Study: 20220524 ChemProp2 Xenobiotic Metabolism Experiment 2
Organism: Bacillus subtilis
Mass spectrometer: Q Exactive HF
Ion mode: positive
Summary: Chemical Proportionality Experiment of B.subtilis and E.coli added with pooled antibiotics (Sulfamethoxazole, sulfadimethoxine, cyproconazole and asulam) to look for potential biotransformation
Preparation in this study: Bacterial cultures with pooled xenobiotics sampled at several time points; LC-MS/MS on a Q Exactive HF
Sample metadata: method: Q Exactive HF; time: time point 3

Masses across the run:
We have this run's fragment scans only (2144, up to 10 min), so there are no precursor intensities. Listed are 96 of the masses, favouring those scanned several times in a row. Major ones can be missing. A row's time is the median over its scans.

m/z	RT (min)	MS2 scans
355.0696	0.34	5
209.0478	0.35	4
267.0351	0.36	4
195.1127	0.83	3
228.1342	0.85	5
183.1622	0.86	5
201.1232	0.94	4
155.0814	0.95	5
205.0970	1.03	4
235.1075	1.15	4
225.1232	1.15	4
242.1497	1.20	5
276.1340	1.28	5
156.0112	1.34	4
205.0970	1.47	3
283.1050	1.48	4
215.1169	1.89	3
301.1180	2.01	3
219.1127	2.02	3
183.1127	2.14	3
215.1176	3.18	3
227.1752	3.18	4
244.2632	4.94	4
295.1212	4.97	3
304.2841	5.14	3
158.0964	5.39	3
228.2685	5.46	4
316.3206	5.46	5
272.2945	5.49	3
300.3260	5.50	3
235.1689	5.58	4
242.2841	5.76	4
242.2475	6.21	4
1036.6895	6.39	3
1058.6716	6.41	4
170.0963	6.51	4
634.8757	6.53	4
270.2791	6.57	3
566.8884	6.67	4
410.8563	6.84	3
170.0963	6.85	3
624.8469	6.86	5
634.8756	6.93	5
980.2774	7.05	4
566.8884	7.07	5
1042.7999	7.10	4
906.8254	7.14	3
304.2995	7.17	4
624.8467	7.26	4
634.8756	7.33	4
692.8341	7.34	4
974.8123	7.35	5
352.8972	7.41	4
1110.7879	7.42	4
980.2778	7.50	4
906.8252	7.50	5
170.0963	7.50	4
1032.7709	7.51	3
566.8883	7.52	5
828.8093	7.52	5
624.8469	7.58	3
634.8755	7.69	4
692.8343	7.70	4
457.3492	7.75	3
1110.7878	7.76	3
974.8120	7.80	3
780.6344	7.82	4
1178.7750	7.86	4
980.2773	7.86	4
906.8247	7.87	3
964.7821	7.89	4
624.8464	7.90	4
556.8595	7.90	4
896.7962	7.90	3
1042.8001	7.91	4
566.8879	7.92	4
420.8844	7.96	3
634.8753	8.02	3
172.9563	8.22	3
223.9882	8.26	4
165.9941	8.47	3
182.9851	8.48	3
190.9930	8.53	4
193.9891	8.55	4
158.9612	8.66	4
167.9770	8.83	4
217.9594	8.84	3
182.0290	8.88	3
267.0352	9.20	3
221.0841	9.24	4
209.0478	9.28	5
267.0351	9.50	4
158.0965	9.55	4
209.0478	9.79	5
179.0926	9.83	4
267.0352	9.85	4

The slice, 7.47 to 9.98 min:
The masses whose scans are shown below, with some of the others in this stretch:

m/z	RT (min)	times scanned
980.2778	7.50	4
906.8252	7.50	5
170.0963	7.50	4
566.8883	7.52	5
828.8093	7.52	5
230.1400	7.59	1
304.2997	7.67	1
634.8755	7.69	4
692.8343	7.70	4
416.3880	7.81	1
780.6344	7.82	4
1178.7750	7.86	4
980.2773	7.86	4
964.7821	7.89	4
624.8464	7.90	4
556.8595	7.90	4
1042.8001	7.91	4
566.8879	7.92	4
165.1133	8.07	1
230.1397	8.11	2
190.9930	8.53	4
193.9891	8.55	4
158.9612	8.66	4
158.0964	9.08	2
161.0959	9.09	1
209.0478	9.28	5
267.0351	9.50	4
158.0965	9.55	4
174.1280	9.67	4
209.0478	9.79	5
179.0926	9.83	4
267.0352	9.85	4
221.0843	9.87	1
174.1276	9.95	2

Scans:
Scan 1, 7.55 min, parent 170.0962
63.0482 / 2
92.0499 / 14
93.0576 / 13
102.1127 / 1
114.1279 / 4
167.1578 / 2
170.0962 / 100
The ion is C12H12N+. Class: Benzene and substituted derivatives.
Annotated peaks: 170.0962 = C12H12N+ precursor | 93.0576 = C6H7N+• | 92.0499 = C6H6N+ (loss of C6H6)

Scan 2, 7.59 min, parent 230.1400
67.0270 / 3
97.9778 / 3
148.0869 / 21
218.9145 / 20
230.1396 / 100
Ion formula probably C12H16N5+. A better scan would help confirm this.

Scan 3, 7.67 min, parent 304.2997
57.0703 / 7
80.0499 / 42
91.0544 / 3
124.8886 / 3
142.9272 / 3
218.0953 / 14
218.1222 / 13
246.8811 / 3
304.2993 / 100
The ion is C21H38N+. Class: Pyridines and derivatives.
Annotated peaks: 304.2993 = C21H38N+ precursor | 91.0544 = C7H7+ | 80.0499 = C5H6N+ | 57.0703 = C4H9+

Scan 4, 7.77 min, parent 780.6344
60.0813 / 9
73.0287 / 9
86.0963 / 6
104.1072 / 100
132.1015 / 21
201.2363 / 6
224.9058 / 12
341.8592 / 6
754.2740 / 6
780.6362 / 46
Likely formula C46H86NO8 ([M]+, ion C46H86NO8+). Class: Glycerolipids.
Annotated peaks: 780.6362 = C46H86NO8+ precursor | 132.1015 = C6H14NO2+ | 104.1072 = C5H14NO+ | 86.0963 = C5H12N+ | 73.0287 = C3H5O2+ | 60.0813 = C3H10N+

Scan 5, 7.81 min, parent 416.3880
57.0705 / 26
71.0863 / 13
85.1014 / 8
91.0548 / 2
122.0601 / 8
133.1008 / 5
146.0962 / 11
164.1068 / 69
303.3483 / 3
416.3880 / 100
Likely formula C28H49NO ([M+H]+, ion C28H50NO+).
Annotated peaks: 416.3880 = C28H50NO+ precursor | 164.1068 = C10H14NO+ | 146.0962 = C10H12N+ | 133.1008 = C10H13+ | 122.0601 = C7H8NO+ | 85.1014 = C6H13+ | 71.0863 = C5H11+ | 57.0705 = C4H9+

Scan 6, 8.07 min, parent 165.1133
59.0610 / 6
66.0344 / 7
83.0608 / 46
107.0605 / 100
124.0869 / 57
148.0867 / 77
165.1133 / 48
The ion is C8H13N4+.
Annotated peaks: 165.1133 = C8H13N4+ precursor | 148.0867 = C8H10N3+ (loss of NH3) | 124.0869 = C6H10N3+ (loss of C2H3N) | 107.0605 = C6H7N2+ (loss of C2H6N2) | 83.0608 = C4H7N2+ (loss of C4H6N2) | 66.0344 = C4H4N+ (loss of C4H9N3) | 59.0610 = C2H7N2+

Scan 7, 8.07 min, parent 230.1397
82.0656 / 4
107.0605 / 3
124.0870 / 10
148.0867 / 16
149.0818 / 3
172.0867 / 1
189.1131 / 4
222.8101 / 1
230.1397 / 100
The ion is C12H16N5+. Class: Diazines.
Annotated peaks: 230.1397 = C12H16N5+ precursor | 189.1131 = C10H13N4+ (loss of C2H3N) | 172.0867 = C10H10N3+ (loss of C2H6N2) | 149.0818 = C7H9N4+ (loss of C5H7N) | 148.0867 = C8H10N3+ (loss of C4H6N2) | 124.0870 = C6H10N3+ | 107.0605 = C6H7N2+ | 82.0656 = C5H8N+

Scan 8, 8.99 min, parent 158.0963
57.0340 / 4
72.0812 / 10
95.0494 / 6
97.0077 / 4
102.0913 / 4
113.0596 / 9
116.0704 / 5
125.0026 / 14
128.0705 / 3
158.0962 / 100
Ion formula probably C11H12N+. Possibly formed in the source.

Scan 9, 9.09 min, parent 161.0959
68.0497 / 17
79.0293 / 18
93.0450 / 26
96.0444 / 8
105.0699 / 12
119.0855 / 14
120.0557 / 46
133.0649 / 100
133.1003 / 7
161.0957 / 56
The ion is C11H13O+. A better scan would help confirm this.
Annotated peaks: 161.0957 = C11H13O+ precursor | 133.1003 = C10H13+ (loss of CO) | 133.0649 = C9H9O+ (loss of C2H4) | 119.0855 = C9H11+ (loss of C2H2O) | 105.0699 = C8H9+ (loss of C3H4O)

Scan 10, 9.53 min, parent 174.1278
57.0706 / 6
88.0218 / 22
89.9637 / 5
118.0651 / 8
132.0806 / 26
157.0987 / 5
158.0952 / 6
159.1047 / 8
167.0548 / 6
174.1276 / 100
Tentatively 2,2,4-Trimethyl-1,2-dihydroquinoline, CC1=CC(C)(C)Nc2ccccc21 (C12H15N, [M+H]+).

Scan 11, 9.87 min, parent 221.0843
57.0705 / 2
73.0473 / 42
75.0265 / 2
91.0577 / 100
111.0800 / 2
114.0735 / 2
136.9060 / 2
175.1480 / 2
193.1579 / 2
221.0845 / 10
Reads as metal adduct ion. A better scan would help confirm this.

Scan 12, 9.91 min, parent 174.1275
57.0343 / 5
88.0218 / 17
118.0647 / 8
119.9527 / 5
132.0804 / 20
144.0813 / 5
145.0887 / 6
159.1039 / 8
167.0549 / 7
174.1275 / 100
Tentatively 2,2,4-Trimethyl-1,2-dihydroquinoline, CC1=CC(C)(C)Nc2ccccc21 (C12H15N, [M+H]+).
Candidates for C12H15N [M+H]+, with the chance of each: 2,2,4-Trimethyl-1,2-dihydroquinoline, CC1=CC(C)(C)Nc2ccccc21, p=53% | other, p=47%
Annotated peaks: 174.1275 = C12H16N+ precursor | 159.1039 = C11H13N+• | 145.0887 = C10H11N+• | 144.0813 = C10H10N+ (loss of C2H6) | 132.0804 = C9H10N+ (loss of C3H6) | 118.0647 = C8H8N+ (loss of C4H8)

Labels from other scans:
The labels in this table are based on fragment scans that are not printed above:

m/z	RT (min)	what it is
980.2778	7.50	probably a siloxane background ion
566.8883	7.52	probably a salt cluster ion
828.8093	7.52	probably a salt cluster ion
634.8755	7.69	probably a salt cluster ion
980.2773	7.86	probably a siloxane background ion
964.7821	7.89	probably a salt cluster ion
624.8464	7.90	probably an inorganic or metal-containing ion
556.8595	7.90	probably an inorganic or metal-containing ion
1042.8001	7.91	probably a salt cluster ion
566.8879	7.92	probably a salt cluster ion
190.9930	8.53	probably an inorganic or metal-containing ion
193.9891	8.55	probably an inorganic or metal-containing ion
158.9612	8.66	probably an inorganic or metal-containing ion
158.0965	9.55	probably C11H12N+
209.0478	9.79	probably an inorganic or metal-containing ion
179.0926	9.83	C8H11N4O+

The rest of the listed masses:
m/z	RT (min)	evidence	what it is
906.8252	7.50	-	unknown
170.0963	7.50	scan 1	C12H12N+
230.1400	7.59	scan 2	tentatively C12H16N5+
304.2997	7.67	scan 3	C21H38N+
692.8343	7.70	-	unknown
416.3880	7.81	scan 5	probably C28H49NO [M+H]+
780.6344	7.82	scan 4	probably C46H86NO8 [M]+
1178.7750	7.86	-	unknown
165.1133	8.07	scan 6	C8H13N4+
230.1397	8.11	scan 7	C12H16N5+
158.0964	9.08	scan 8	tentatively C11H12N+
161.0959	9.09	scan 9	probably C11H13O+
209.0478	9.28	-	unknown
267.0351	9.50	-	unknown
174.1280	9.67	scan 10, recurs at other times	tentatively 2,2,4-Trimethyl-1,2-dihydroquinoline, C12H15N [M+H]+, usually a lab contaminant (perhaps background, or a peak's tail)
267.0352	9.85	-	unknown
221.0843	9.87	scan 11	probably a metal adduct ion
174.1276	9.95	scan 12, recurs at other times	tentatively 2,2,4-Trimethyl-1,2-dihydroquinoline, C12H15N [M+H]+, usually a lab contaminant (perhaps background, or a peak's tail)